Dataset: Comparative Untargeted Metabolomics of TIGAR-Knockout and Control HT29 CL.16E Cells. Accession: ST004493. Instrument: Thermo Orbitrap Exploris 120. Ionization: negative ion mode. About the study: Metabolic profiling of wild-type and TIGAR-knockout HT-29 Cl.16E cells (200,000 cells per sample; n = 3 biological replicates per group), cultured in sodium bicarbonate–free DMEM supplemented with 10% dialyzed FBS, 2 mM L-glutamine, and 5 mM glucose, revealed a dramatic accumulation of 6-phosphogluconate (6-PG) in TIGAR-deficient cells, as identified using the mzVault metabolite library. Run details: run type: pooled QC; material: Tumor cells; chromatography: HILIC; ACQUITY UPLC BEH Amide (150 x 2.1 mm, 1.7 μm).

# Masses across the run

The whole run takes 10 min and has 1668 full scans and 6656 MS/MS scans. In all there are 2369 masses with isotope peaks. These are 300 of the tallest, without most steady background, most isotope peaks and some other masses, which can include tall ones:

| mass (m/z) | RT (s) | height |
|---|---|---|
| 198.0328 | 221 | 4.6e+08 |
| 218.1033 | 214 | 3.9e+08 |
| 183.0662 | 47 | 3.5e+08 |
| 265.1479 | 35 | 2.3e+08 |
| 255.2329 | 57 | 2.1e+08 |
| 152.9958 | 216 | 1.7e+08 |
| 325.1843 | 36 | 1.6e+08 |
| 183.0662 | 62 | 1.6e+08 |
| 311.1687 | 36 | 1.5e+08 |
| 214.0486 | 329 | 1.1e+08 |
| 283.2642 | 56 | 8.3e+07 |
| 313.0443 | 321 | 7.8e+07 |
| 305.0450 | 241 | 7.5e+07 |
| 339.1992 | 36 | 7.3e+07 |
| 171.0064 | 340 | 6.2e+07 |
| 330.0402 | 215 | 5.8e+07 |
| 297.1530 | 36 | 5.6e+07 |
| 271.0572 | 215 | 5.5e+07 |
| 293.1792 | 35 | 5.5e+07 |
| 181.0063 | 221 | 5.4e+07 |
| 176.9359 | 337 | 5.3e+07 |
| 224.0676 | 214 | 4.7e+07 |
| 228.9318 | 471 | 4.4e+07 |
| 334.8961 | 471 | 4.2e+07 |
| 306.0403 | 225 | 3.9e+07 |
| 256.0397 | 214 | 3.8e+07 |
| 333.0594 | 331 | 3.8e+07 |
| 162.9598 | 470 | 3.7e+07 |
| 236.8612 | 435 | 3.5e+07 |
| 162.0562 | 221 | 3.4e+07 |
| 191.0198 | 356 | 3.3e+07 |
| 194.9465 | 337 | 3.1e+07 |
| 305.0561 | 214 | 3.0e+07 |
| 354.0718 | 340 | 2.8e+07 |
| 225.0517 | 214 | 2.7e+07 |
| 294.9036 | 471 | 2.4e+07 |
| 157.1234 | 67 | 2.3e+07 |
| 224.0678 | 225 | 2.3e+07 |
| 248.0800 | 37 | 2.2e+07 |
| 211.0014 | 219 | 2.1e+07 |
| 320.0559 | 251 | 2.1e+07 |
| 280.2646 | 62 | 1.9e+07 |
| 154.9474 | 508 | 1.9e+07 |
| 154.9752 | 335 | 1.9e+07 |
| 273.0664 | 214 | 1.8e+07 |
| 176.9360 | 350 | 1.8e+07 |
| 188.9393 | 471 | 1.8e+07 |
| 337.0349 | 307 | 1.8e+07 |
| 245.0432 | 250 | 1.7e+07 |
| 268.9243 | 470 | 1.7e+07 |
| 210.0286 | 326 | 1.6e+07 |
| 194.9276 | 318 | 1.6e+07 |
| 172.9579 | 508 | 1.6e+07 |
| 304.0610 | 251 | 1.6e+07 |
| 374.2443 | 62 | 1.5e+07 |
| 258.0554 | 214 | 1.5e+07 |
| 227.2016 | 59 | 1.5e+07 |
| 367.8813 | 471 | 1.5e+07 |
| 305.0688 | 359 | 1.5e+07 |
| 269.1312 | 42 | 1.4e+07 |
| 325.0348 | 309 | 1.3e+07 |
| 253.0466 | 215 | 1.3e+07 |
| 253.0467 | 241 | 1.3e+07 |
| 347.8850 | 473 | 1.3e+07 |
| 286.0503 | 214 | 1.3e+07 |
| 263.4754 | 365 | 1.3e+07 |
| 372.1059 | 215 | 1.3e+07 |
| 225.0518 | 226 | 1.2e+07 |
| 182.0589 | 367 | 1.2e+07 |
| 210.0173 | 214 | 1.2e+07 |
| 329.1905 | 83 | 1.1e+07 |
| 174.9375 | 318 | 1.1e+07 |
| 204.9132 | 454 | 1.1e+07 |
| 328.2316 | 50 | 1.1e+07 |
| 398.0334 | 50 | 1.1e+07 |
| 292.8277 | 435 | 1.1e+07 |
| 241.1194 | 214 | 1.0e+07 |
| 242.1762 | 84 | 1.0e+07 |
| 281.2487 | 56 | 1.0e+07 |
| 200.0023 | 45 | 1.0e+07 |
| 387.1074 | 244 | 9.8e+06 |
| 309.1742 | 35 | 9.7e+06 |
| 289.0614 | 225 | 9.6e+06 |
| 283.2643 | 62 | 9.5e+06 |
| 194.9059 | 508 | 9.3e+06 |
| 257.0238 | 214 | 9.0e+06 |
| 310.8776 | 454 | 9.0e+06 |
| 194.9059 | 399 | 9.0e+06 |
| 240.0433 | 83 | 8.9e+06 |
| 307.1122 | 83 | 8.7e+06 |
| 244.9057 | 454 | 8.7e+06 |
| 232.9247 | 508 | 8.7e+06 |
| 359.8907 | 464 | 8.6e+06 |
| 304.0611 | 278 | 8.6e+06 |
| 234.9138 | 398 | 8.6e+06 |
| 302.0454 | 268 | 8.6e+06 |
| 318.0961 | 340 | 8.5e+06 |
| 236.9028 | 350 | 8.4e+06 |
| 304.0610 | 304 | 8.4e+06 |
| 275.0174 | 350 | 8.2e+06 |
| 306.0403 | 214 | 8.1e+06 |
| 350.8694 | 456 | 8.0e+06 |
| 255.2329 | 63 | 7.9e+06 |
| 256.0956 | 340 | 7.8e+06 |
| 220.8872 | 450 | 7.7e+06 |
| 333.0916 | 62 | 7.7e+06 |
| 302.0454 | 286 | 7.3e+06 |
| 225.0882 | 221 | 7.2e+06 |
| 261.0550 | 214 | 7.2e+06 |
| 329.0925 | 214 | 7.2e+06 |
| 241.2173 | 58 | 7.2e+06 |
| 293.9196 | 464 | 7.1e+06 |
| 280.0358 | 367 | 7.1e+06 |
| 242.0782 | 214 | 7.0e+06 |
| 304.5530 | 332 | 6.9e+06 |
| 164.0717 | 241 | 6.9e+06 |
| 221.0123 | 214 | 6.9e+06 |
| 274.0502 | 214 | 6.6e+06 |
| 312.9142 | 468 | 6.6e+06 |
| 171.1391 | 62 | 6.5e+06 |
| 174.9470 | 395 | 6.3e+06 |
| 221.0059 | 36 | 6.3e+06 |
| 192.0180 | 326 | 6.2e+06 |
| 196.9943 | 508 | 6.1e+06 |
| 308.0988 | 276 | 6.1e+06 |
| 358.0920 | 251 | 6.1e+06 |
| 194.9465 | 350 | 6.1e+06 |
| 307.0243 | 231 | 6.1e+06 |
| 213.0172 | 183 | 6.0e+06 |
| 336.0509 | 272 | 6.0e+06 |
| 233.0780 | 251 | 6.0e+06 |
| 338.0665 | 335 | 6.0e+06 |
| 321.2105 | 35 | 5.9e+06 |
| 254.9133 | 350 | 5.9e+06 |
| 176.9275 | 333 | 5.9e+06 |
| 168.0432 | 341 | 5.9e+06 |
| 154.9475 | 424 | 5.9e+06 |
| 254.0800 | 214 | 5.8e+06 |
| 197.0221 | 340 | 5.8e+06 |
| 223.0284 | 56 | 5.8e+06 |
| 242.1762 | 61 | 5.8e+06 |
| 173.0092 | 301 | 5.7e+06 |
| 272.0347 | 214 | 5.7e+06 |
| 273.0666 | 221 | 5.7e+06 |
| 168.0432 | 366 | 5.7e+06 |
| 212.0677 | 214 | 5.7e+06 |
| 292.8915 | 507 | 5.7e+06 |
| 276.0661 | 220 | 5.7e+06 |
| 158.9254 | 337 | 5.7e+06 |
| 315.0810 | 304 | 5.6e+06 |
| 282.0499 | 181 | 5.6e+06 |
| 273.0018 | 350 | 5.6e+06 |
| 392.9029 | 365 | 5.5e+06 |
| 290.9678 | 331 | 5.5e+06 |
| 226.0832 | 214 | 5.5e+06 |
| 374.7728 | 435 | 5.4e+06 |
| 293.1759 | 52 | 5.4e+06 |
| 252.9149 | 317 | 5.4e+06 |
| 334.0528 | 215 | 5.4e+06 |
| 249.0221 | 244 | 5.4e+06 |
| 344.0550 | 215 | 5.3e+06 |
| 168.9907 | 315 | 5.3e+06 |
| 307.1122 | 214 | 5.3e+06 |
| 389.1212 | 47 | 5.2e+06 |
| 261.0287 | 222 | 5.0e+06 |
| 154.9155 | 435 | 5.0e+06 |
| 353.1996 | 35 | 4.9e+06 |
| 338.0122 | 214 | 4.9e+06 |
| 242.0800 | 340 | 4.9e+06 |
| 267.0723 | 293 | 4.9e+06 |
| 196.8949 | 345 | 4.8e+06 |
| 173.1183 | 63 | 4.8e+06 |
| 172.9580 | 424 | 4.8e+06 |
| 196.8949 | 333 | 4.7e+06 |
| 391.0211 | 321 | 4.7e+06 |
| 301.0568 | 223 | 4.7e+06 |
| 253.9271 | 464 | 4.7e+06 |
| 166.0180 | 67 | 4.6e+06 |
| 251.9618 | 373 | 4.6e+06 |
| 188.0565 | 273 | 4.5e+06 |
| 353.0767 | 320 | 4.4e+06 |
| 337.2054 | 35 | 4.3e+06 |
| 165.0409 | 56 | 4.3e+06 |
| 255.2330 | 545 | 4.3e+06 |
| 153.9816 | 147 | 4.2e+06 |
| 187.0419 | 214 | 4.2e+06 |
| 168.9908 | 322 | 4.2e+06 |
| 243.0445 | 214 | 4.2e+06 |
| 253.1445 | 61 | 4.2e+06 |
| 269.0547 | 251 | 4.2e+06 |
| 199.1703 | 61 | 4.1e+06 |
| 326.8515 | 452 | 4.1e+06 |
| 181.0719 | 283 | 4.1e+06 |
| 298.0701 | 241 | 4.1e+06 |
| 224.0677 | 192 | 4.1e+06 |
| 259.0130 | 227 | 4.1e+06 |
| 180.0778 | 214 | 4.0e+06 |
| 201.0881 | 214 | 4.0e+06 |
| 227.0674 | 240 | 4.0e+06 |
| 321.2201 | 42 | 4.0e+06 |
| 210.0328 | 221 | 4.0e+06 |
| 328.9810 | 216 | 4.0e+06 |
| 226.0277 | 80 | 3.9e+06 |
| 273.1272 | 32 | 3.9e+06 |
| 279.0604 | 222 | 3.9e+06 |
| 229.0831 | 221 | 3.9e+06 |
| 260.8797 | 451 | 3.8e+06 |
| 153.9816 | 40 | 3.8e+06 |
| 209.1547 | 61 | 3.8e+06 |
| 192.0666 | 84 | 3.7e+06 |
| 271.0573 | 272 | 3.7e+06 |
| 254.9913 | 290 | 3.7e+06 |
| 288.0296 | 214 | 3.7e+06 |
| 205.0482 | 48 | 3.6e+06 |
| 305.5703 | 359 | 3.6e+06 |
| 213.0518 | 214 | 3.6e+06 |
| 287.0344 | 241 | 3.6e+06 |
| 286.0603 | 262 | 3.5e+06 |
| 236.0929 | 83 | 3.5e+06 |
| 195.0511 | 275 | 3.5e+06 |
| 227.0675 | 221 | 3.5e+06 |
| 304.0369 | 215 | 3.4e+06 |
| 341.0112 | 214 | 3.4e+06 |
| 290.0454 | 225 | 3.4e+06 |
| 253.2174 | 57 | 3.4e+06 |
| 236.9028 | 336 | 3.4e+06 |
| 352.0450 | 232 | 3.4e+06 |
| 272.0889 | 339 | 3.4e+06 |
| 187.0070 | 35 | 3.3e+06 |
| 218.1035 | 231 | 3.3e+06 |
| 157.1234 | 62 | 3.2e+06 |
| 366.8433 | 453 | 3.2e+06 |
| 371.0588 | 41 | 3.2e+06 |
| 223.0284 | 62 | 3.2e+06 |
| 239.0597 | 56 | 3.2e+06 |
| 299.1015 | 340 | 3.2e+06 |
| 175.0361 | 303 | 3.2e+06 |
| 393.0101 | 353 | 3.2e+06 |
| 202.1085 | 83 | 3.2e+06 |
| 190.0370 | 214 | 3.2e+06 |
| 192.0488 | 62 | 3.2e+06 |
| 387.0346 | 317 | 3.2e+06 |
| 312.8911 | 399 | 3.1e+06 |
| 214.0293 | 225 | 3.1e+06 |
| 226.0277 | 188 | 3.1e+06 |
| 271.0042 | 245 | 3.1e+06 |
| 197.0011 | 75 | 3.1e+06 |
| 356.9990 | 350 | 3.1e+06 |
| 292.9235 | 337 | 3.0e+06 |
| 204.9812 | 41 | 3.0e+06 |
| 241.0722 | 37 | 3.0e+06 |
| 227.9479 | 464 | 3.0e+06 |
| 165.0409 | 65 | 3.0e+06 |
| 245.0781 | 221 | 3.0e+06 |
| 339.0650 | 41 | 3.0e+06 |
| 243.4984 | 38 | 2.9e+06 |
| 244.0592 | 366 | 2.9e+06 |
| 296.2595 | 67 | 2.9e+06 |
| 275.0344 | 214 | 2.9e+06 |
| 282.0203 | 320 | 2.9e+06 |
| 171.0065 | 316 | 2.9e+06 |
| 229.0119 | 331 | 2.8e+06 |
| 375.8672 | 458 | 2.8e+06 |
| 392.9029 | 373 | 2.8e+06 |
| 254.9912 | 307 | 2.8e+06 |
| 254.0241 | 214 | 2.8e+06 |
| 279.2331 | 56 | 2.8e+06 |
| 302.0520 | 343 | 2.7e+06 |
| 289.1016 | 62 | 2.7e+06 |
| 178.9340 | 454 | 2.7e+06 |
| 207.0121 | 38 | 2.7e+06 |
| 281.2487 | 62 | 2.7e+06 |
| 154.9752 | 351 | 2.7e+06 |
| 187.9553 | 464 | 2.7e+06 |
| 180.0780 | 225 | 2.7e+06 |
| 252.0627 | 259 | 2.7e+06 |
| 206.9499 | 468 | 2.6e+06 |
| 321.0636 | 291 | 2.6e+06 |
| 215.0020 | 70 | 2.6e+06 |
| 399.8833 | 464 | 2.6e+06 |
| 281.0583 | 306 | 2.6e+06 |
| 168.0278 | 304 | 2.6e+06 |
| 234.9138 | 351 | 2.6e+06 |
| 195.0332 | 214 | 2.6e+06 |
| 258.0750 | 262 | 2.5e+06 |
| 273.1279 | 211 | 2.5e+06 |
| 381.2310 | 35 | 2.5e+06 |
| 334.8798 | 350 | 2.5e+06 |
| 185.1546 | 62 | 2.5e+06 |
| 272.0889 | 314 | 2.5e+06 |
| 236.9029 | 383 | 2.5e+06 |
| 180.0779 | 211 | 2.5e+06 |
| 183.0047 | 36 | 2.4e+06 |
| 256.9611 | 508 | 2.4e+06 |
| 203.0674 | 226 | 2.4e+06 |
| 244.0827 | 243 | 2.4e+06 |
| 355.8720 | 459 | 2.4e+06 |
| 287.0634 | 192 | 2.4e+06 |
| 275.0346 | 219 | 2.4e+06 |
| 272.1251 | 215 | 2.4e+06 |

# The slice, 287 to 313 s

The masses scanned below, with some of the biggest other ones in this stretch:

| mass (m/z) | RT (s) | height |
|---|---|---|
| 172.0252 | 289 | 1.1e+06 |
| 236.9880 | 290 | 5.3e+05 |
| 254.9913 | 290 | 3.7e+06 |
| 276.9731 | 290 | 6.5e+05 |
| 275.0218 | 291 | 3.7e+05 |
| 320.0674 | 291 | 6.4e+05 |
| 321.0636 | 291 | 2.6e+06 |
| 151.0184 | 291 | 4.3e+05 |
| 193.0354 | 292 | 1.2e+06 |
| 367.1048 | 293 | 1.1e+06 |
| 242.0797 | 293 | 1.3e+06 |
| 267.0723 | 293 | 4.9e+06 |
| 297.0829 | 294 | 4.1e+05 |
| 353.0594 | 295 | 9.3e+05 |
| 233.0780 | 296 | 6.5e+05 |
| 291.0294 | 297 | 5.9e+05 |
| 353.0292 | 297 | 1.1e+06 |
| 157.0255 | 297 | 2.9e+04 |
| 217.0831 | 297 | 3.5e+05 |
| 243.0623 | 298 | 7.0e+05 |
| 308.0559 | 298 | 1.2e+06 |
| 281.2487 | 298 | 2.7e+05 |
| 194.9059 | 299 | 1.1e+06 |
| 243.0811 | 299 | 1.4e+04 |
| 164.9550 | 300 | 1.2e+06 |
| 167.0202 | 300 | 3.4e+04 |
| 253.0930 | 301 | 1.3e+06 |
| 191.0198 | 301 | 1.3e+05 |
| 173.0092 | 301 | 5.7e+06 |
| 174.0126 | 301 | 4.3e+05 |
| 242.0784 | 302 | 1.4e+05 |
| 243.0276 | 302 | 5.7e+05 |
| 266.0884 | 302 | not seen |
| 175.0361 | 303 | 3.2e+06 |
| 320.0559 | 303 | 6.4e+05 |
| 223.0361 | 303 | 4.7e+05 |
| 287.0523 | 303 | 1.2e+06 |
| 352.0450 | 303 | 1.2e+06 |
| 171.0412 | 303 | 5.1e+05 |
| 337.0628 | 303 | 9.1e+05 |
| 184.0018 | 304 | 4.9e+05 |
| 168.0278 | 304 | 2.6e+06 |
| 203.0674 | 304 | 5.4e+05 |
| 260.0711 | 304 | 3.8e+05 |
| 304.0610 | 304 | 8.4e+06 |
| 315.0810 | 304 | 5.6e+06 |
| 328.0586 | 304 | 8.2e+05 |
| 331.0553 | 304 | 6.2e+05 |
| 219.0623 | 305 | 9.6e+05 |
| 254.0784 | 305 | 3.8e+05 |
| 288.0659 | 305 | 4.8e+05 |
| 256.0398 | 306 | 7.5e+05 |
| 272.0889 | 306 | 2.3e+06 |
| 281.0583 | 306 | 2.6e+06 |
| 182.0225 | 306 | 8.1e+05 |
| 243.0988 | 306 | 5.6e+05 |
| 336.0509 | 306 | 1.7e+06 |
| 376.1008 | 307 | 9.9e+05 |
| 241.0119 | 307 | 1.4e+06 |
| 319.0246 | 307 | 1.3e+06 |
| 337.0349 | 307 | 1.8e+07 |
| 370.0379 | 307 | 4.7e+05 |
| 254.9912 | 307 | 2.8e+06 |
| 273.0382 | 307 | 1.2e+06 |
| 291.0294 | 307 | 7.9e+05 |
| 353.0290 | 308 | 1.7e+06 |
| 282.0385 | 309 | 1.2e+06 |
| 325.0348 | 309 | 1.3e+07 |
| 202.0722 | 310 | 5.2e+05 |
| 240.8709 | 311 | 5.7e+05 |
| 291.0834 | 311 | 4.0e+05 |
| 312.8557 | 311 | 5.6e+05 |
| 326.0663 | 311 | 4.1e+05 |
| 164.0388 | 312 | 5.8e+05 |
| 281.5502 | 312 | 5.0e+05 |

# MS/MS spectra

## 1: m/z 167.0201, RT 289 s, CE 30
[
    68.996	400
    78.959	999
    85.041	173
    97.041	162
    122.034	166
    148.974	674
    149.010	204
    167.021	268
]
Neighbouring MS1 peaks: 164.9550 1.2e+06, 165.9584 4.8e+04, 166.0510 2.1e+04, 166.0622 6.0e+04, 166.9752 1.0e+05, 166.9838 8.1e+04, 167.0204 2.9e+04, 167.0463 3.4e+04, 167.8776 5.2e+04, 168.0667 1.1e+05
Likely inorganic or metal-containing ion. Confidence 0.80. The spectrum may be mixed.

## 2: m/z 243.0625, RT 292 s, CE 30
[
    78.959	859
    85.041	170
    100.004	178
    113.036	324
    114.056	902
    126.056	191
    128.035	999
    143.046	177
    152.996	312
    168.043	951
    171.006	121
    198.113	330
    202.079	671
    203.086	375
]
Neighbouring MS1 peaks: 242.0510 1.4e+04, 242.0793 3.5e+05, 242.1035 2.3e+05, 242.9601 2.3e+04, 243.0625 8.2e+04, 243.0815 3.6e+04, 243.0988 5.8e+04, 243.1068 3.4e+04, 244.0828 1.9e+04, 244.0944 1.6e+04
Ion formula probably C9H11N2O6-. Confidence 0.63. The spectrum may be mixed.
Fragment ions:
- 168.043 C8H8O4-•
- 143.046 C5H7N2O3- (loss of C4H4O3)
- 128.035 C5H6NO3- (loss of C4H5NO3)
- 126.056 C6H8NO2- (loss of C3H3NO4)
- 114.056 C5H8NO2- (loss of C4H3NO4)
- 113.036 C4H5N2O2- (loss of C5H6O4)
- 100.004 C3H2NO3- (loss of C6H9NO3)
- 85.041 C3H5N2O- (loss of C6H6O5)

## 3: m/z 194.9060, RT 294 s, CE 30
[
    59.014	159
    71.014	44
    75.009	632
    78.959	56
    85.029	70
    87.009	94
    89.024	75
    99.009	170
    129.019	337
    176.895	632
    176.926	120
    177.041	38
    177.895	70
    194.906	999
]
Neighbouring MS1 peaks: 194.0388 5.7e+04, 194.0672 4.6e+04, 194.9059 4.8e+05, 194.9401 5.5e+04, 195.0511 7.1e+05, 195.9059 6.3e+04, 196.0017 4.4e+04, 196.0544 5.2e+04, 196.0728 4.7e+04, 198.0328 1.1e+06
Likely inorganic or metal-containing ion. This scan alone may not settle the call. Confidence 0.78. The spectrum may be mixed.

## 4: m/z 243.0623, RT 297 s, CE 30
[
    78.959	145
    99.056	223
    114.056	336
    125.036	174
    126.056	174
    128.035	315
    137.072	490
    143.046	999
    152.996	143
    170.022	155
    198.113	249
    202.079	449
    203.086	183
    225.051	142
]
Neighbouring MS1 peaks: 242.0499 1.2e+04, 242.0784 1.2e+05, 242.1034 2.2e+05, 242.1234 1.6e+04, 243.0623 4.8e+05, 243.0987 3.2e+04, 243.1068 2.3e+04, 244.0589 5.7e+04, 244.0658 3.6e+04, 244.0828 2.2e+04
Composition C9H11N2O6-; not identified further. Confidence 1.00. Likely class: Carboxylic acids and derivatives.
Fragment ions:
- 225.051 C9H9N2O5- (loss of H2O)
- 170.022 C7H6O5-•
- 143.046 C5H7N2O3- (loss of C4H4O3)
- 137.072 C7H9N2O- (loss of C2H2O5)
- 128.035 C5H6NO3- (loss of C4H5NO3)
- 126.056 C6H8NO2- (loss of C3H3NO4)
- 125.036 C5H5N2O2- (loss of C4H6O4)
- 114.056 C5H8NO2- (loss of C4H3NO4)
- 99.056 C4H7N2O- (loss of C5H4O5)

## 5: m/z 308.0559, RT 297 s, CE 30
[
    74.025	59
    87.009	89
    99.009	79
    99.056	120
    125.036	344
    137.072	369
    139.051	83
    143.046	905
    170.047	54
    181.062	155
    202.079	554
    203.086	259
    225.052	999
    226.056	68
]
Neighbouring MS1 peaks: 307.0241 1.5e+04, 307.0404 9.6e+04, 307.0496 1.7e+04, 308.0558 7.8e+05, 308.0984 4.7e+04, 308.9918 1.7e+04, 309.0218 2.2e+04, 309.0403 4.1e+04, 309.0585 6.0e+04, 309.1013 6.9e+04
Small ions: 143.046 C5H7N2O3-, 139.051 C6H7N2O2-, 137.072 C7H9N2O-, 125.036 C5H5N2O2-, 99.056 C4H7N2O-, 99.009 C4H3O3-, 87.009 C3H3O3-, 74.025 C2H4NO2-. Formula: undetermined. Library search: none.

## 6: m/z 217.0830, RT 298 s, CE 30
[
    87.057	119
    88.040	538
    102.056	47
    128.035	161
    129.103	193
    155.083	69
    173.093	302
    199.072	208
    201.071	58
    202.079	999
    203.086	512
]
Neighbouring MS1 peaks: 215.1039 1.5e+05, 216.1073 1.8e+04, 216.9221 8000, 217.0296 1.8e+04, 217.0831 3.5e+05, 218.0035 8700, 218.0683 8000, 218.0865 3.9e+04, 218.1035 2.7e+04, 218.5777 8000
C8H13N2O5-; most likely C8H14N2O5 as [M-H]-. No structure assigned. Confidence 0.95. Likely class: Carboxylic acids and derivatives.
Fragment ions:
- 199.072 C8H11N2O4- (loss of H2O)
- 173.093 C7H13N2O3- (loss of CO2)
- 155.083 C7H11N2O2- (loss of CH2O3)
- 129.103 C6H13N2O- (loss of C2O4)
- 128.035 C5H6NO3- (loss of C3H7NO2)
- 102.056 C4H8NO2- (loss of C4H5NO3)
- 88.040 C3H6NO2- (loss of C5H7NO3)
- 87.057 C3H7N2O- (loss of C5H6O4)
Chance of each structure for C8H14N2O5 [M-H]-:
- Alanine glutamate, CC(N)C(=O)NC(CCC(=O)O)C(=O)O, p=0.38
- CC(NC(=O)CCC(N)C(=O)O)C(=O)O, p=0.05
- N-lactoylglutamine, CC(O)C(=O)NC(CCC(N)=O)C(=O)O, p=0.05
- none of these, p=0.52

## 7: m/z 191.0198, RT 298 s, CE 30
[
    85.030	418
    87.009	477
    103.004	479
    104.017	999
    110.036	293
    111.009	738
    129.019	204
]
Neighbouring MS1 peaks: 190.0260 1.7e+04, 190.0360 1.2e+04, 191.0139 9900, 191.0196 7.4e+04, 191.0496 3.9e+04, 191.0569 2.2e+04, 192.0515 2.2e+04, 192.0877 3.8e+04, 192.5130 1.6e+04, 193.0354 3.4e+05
Composition C6H7O7-; not identified further. Confidence 1.00.
Fragment ions:
- 129.019 C5H5O4- (loss of CH2O3)
- 111.009 C5H3O3- (loss of CH4O4)
- 103.004 C3H3O4- (loss of C3H4O3)
- 87.009 C3H3O3- (loss of C3H4O4)
- 85.030 C4H5O2- (loss of C2H2O5)

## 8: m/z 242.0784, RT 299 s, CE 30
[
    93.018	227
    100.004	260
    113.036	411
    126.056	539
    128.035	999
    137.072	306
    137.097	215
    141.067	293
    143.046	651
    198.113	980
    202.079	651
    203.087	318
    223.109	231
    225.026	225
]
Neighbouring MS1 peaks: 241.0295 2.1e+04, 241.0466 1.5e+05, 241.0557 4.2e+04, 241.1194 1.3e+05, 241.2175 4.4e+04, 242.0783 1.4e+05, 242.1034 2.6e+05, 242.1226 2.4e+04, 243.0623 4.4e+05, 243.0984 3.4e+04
Ion formula probably C9H12N3O5-. Confidence 0.86. The spectrum may be mixed.
Fragment ions:
- 143.046 C5H7N2O3- (loss of C4H5NO2)
- 141.067 C6H9N2O2- (loss of C3H3NO3)
- 137.072 C7H9N2O- (loss of C2H3NO4)
- 128.035 C5H6NO3- (loss of C4H6N2O2)
- 126.056 C6H8NO2- (loss of C3H4N2O3)
- 113.036 C4H5N2O2- (loss of C5H7NO3)
- 100.004 C3H2NO3- (loss of C6H10N2O2)

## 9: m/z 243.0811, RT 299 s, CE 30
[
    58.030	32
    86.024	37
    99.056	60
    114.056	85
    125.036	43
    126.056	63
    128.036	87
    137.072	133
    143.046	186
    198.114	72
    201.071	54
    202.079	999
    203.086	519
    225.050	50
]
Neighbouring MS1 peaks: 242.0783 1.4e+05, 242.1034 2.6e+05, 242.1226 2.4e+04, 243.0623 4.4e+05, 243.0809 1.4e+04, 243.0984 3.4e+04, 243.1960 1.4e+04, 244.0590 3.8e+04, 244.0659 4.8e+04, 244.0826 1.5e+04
Ion formula probably C9H12N3O5-. The selected precursor is its M+1 isotope peak. The spectrum may be mixed.

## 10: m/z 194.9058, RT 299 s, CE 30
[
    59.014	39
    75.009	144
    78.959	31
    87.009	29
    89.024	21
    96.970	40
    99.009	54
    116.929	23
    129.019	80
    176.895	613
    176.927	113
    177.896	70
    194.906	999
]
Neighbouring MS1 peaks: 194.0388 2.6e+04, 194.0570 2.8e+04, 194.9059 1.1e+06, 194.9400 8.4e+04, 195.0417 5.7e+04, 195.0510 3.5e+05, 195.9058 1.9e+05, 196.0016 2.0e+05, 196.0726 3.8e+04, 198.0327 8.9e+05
Likely inorganic or metal-containing ion. Confidence 0.80.

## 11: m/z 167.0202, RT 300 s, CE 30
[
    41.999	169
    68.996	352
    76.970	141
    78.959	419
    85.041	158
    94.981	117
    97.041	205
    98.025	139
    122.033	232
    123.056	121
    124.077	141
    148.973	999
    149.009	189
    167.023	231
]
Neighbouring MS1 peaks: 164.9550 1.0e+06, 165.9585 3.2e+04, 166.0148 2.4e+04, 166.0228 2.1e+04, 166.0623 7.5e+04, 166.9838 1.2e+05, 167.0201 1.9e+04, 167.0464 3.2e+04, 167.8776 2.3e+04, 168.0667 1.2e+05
Likely inorganic or metal-containing ion. This scan alone may not settle the call. Confidence 0.78. The spectrum may be mixed.

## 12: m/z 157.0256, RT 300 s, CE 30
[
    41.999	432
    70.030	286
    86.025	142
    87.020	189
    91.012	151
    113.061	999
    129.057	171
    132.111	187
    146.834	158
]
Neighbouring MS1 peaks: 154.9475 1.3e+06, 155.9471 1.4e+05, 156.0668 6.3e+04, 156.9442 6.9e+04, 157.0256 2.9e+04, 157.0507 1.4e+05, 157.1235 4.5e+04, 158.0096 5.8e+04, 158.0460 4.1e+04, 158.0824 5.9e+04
Small ions: 86.025 C3H4NO2-, 70.030 C3H4NO-. Formula: undetermined. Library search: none. The spectrum may be mixed.

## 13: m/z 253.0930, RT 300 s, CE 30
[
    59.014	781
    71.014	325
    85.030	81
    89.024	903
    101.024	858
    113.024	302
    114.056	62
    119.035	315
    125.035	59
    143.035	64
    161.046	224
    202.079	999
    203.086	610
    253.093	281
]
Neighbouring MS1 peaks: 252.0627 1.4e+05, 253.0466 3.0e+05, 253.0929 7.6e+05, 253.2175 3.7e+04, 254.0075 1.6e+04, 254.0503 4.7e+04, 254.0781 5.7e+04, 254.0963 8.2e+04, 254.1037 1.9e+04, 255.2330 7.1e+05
Composition C9H17O8-; not identified further. Confidence 1.00.
Fragment ions:
- 253.093 precursor
- 161.046 C6H9O5- (loss of C3H8O3)
- 143.035 C6H7O4-
- 119.035 C4H7O4- (loss of C5H10O4)
- 113.024 C5H5O3-
- 101.024 C4H5O3- (loss of C5H12O5)
- 89.024 C3H5O3- (loss of C6H12O5)
- 85.030 C4H5O2- (loss of C5H12O6)
- 71.014 C3H3O2- (loss of C6H14O6)
- 59.014 C2H3O2- (loss of C7H14O6)

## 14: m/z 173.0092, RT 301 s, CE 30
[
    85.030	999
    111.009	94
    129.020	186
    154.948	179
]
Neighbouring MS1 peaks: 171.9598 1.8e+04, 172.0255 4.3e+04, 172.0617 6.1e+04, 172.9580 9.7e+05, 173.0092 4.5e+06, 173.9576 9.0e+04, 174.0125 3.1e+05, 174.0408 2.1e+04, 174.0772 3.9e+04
[M-H]- of C6H6O6, probably Aconitic acid, O=C(O)C=C(CC(=O)O)C(=O)O. Confidence 0.87.
Fragment ions:
- 129.020 C5H5O4- (loss of CO2)
- 111.009 C5H3O3- (loss of CH2O3)
- 85.030 C4H5O2- (loss of C2O4)
Chance of each structure for C6H6O6 [M-H]-:
- Aconitic acid, O=C(O)C=C(CC(=O)O)C(=O)O, p=0.87
- none of these, p=0.13

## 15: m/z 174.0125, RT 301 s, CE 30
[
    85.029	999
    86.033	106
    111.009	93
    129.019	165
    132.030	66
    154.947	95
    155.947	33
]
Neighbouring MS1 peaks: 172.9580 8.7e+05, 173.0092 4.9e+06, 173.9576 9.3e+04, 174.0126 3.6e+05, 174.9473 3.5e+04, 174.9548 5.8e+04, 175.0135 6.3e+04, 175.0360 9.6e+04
[M-H]- of C6H6O6, probably Aconitic acid, O=C(O)C=C(CC(=O)O)C(=O)O. Confidence 0.81. Likely class: Carboxylic acids and derivatives. The selected precursor is its M+1 isotope peak.

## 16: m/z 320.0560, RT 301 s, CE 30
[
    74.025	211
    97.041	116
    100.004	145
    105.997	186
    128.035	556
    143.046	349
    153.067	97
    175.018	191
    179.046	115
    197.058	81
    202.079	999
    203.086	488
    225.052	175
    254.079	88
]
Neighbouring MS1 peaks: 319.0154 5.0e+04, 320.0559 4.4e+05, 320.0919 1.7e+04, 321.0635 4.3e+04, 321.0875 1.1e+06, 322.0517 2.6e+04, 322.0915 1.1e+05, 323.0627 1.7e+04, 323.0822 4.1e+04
Ion formula probably C10H14N3O7S-. The call may need more than this one scan. Confidence 0.56.
Fragment ions:
- 254.079 C10H12N3O5- (loss of H2O2S)
- 225.052 C9H9N2O5- (loss of CH5NO2S)
- 179.046 C8H7N2O3- (loss of C2H7NO4S)
- 175.018 C5H7N2O3S- (loss of C5H7NO4)
- 153.067 C7H9N2O2- (loss of C3H5NO5S)
- 143.046 C5H7N2O3- (loss of C5H7NO4S)
- 128.035 C5H6NO3- (loss of C5H8N2O4S)
- 105.997 C2H4NO2S-
- 100.004 C3H2NO3-
- 97.041 C4H5N2O-
- 74.025 C2H4NO2-

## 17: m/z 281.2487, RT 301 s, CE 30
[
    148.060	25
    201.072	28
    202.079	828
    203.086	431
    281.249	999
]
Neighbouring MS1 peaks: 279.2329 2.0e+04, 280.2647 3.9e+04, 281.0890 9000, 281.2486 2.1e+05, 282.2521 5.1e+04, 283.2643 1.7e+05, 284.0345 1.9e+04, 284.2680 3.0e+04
Composition C18H33O2-; not identified further. Some main peaks are unassigned, so the spectrum may be mixed.

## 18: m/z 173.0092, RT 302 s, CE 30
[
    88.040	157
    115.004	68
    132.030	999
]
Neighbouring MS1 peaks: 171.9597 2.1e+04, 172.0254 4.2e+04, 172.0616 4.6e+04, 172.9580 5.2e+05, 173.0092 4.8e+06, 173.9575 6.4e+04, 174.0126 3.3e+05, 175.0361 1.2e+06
C6H5O6-; most likely C6H6O6 as [M-H]-. No structure assigned. Some main peaks are unassigned, so the spectrum may be mixed.

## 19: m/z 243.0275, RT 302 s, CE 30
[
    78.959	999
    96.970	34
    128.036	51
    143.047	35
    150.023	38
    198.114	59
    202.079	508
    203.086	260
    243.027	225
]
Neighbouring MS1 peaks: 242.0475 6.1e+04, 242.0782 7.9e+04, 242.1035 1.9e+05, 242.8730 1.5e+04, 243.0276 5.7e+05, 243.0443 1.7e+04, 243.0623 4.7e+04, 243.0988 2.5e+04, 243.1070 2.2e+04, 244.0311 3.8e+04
C6H12O8P-; most likely C6H13O8P as [M-H]-. No structure assigned. Confidence 0.85.
Fragment ions:
- 243.027 precursor
- 78.959 O3P- (loss of C6H12O5)
Chance of each structure for C6H13O8P [M-H]-:
- beta-fucose 1-phosphate, CC1OC(OP(=O)(O)O)C(O)C(O)C1O, p=0.08
- COC1OC(COP(=O)(O)O)C(O)C1O, p=0.06
- O=P(O)(O)OC1CC(O)C(O)C(CO)O1, p=0.05
- O=P(O)(O)OC1C(O)C(O)CC(O)C1O, p=0.04
- O=P(O)(O)OC1C(O)CC(O)C(O)C1O, p=0.04
- none of these, p=0.73

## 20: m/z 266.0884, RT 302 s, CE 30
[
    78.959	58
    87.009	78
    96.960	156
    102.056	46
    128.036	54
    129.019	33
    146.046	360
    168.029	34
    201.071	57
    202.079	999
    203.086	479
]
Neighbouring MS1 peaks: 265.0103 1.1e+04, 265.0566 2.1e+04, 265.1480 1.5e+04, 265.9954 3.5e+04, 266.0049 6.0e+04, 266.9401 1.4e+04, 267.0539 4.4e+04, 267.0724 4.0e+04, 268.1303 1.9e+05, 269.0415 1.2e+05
Ion formula probably C10H12N5O4-. Some main peaks are unassigned, so the spectrum may be mixed.

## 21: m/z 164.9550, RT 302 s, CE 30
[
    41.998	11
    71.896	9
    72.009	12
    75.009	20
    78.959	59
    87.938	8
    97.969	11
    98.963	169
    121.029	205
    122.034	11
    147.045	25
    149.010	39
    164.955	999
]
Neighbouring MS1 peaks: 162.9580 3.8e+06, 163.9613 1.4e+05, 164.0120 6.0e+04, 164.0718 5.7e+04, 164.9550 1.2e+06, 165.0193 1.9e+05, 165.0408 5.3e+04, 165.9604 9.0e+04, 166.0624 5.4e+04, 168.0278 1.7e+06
Formula: undetermined. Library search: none.

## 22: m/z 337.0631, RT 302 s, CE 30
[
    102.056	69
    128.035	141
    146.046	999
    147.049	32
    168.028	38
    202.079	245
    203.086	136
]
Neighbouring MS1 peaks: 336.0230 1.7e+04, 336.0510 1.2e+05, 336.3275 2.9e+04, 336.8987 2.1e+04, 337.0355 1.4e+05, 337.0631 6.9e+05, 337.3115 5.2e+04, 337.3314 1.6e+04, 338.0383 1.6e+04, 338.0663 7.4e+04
Small ions: 128.035 C5H6NO3-, 102.056 C4H8NO2-. Formula: undetermined. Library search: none.

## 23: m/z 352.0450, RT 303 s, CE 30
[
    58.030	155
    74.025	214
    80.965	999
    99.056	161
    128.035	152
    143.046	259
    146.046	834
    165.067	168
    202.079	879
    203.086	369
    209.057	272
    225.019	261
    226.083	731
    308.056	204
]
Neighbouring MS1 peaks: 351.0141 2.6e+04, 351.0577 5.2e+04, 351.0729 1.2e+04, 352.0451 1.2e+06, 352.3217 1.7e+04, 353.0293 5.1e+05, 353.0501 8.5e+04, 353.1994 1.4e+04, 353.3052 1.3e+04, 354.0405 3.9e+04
Small ions: 146.046 C5H8NO4-, 143.046 C5H7N2O3-, 128.035 C5H6NO3-, 99.056 C4H7N2O-, 74.025 C2H4NO2-, 58.030 C2H4NO-. Commonly read as 74.025 (glycinate), though other structures fit. Formula: undetermined. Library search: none.

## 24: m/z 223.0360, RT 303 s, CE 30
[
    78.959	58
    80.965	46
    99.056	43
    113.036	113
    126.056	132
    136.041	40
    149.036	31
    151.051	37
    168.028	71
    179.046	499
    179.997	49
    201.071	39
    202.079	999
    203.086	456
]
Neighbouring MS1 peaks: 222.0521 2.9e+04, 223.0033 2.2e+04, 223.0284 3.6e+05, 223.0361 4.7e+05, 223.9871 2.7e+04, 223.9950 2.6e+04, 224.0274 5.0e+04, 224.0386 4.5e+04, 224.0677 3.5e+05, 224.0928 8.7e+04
Neutral losses: CO2 to 179.046. Small ions: 113.036 C4H5N2O2-. Formula: undetermined. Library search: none.

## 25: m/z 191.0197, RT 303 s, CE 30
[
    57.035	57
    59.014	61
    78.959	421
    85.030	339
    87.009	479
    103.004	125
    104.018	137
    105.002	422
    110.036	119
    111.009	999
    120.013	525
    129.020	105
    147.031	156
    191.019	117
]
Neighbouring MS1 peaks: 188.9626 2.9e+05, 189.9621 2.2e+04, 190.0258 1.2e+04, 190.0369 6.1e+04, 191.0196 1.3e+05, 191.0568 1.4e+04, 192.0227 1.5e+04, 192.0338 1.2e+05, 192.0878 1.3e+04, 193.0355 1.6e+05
Tentatively Citric acid, O=C(O)CC(O)(CC(=O)O)C(=O)O or a related isomer (C6H8O7, [M-H]-). Confidence 0.69.
Fragment ions:
- 191.019 precursor
- 129.020 C5H5O4- (loss of CH2O3)
- 111.009 C5H3O3- (loss of CH4O4)
- 103.004 C3H3O4- (loss of C3H4O3)
- 87.009 C3H3O3- (loss of C3H4O4)
- 85.030 C4H5O2- (loss of C2H2O5)
- 59.014 C2H3O2- (loss of C4H4O5)
- 57.035 C3H5O- (loss of C3H2O6)
Chance of each structure for C6H8O7 [M-H]-:
- Citric acid, O=C(O)CC(O)(CC(=O)O)C(=O)O, p=0.34
- 2-(dioxiran-3-ylmethyl)-2-hydroxybutanedioic acid, O=C(O)CC(O)(CC1OO1)C(=O)O, p=0.13
- Glucaro-1,4-lactone, O=C1OC(C(O)C(=O)O)C(O)C1O, p=0.05
- none of these, p=0.48

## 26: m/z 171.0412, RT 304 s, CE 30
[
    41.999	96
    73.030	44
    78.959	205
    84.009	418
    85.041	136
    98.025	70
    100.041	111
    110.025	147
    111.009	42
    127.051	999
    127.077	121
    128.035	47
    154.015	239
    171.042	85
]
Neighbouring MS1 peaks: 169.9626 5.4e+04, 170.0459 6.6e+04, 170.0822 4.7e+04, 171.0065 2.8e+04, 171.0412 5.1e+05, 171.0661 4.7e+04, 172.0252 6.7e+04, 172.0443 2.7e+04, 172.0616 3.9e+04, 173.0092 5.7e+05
C6H7N2O4-; most likely C6H8N2O4 as [M-H]-. No structure assigned. Confidence 0.96.
Fragment ions:
- 171.042 precursor
- 154.015 C6H4NO4- (loss of NH3)
- 128.035 C5H6NO3- (loss of HNCO)
- 127.051 C5H7N2O2- (loss of CO2)
- 111.009 C5H3O3- (loss of CH4N2O)
- 110.025 C5H4NO2- (loss of CH3NO2)
- 100.041 C4H6NO2- (loss of C2HNO2)
- 98.025 C4H4NO2- (loss of C2H3NO2)
- 85.041 C3H5N2O- (loss of C3H2O3)
- 84.009 C3H2NO2- (loss of C3H5NO2)
- 73.030 C3H5O2- (loss of C3H2N2O2)
- 41.999 CNO- (loss of C5H7NO3)
Chance of each structure for C6H8N2O4 [M-H]-:
- 2-amino-3-(5-oxo-2H-1,2-oxazol-3-yl)propanoic acid, NC(Cc1cc(=O)o[nH]1)C(=O)O, p=0.24
- (3-amino-2,5-dioxopyrrolidin-1-yl)acetic acid, NC1CC(=O)N(CC(=O)O)C1=O, p=0.21
- BIOYA, NC(Cn1ccc(=O)o1)C(=O)O, p=0.09
- 3-(5-oxoisoxazolin-4-yl)-L-alanine, NC(Cc1c[nH]oc1=O)C(=O)O, p=0.05
- 2-amino-3-(4-oxo-1,2-oxazol-3-yl)propanoic acid, NC(CC1=NOCC1=O)C(=O)O, p=0.04
- none of these, p=0.37

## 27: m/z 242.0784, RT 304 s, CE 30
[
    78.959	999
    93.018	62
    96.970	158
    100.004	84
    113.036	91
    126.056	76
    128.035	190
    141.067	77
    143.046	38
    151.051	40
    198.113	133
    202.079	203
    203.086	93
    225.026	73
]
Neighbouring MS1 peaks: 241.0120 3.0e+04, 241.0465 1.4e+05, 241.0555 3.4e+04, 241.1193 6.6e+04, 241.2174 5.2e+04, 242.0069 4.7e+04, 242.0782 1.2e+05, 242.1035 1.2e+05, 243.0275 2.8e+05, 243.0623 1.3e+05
Ion formula probably C9H12N3O5-. This scan alone may not settle the call. Some main peaks are unassigned, so the spectrum may be mixed. The spectrum may be mixed.

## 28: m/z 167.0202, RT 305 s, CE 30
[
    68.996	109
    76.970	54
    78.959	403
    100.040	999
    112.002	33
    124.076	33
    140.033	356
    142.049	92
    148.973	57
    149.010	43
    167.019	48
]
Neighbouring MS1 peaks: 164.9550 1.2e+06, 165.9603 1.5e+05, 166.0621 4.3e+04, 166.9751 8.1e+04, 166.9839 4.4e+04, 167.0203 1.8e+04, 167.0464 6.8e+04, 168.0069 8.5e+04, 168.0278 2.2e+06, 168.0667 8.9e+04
Likely inorganic or metal-containing ion. This scan alone may not settle the call. Confidence 0.78. The spectrum may be mixed.

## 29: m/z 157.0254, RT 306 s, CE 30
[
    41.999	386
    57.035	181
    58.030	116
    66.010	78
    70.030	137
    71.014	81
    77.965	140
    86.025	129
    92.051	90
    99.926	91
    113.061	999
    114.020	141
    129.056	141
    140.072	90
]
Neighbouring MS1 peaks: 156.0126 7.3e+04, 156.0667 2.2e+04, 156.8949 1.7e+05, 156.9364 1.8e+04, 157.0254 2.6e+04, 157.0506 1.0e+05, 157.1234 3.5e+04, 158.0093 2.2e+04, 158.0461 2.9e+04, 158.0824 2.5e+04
Ion formula probably C5H5N2O4-. The spectrum may be mixed.

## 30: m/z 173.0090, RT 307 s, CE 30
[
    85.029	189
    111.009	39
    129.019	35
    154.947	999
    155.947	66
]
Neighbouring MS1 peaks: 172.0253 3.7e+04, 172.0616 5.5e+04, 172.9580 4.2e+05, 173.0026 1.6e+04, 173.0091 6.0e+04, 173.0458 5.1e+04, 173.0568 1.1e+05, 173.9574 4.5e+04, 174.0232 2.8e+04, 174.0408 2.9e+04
Composition C6H5O6-; not identified further. This scan alone may not settle the call. Some main peaks are unassigned, so the spectrum may be mixed. The spectrum may be mixed.

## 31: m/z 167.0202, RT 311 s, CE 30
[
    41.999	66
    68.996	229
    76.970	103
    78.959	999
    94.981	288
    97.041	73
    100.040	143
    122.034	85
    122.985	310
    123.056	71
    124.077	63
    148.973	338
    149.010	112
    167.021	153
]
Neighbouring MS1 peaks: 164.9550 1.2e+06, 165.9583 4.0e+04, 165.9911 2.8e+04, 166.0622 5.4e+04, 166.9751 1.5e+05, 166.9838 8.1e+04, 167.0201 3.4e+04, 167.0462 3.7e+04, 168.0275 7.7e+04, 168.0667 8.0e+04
Likely inorganic or metal-containing ion. Confidence 0.80. The spectrum may be mixed.

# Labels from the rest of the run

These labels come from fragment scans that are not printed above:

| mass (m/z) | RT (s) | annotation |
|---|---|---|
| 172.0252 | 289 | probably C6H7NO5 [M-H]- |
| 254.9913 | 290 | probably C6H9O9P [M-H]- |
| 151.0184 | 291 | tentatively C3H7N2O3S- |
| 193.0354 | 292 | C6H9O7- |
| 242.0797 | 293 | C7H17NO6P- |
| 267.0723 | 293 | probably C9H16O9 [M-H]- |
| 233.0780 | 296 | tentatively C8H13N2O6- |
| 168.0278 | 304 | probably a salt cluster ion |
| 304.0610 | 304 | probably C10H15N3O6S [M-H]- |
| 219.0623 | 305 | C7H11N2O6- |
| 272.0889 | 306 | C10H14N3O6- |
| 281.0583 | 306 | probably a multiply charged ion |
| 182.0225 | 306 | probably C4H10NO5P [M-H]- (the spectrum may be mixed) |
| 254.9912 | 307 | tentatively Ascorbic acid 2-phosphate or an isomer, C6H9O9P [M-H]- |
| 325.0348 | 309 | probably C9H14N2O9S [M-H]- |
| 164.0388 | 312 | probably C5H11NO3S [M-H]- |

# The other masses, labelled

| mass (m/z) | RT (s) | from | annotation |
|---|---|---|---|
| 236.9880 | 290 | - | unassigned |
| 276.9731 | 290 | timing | probably [M+Na-2H]- of the molecule that gives 254.9913 (C6H9O9P) |
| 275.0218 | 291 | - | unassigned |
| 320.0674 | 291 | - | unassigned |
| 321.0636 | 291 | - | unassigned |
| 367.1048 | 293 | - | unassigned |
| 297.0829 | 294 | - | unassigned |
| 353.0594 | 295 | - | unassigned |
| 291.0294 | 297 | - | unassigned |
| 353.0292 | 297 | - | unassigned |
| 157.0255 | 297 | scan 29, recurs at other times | tentatively C5H5N2O4- (the spectrum may be mixed) (perhaps background, or a peak's tail) |
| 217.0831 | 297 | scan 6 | probably C8H14N2O5 [M-H]- |
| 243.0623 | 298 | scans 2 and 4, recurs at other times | tentatively C9H11N2O6- (the spectrum may be mixed) (perhaps background, or a peak's tail) |
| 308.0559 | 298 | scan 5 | unassigned |
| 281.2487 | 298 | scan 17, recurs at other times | probably C18H33O2- (the spectrum may be mixed) (perhaps background, or a peak's tail) |
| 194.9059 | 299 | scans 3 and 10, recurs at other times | probably an inorganic or metal-containing ion (perhaps background, or a peak's tail) |
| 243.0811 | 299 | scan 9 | perhaps an isotope peak of C9H12N3O5- |
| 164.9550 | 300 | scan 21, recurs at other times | unassigned (perhaps background, or a peak's tail) |
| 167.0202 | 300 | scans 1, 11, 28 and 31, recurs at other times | probably an inorganic or metal-containing ion (perhaps background, or a peak's tail) |
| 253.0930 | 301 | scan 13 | C9H17O8- |
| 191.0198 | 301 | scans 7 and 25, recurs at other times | tentatively Citric acid or an isomer, C6H8O7 [M-H]- (perhaps background, or a peak's tail) |
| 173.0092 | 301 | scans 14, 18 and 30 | likely Aconitic acid, C6H6O6 [M-H]- |
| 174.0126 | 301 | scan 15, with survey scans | probably an isotope peak of 173.0092 |
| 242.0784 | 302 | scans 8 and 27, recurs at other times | tentatively C9H12N3O5- (the spectrum may be mixed) (perhaps background, or a peak's tail) |
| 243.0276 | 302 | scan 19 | probably C6H13O8P [M-H]- |
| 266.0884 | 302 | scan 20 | tentatively C10H12N5O4- (the spectrum may be mixed) (not in the survey scan, so doubtful) |
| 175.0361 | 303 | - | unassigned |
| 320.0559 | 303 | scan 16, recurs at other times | tentatively C10H14N3O7S- (perhaps background, or a peak's tail) |
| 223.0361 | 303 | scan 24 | unassigned |
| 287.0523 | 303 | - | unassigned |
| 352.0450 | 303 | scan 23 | unassigned |
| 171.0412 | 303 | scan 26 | probably C6H8N2O4 [M-H]- |
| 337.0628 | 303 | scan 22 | unassigned |
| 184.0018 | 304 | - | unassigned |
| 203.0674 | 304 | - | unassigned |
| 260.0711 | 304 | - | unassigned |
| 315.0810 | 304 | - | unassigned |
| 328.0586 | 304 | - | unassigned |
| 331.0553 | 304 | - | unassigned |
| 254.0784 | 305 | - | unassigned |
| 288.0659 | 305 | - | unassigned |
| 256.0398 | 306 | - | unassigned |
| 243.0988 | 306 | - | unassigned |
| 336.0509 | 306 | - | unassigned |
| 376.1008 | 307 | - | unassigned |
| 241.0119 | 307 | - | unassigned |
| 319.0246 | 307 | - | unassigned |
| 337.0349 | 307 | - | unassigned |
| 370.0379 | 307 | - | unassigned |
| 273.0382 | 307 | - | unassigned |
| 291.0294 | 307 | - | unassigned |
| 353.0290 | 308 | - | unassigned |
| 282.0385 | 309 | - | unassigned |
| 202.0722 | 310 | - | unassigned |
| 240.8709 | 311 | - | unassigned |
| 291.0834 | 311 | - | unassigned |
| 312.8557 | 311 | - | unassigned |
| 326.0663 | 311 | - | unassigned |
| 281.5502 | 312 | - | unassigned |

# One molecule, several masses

- At 290 s, 2 masses probably come from one molecule, C6H9O9P: 254.9913 [M-H]- and 276.9731 [M+Na-2H]-.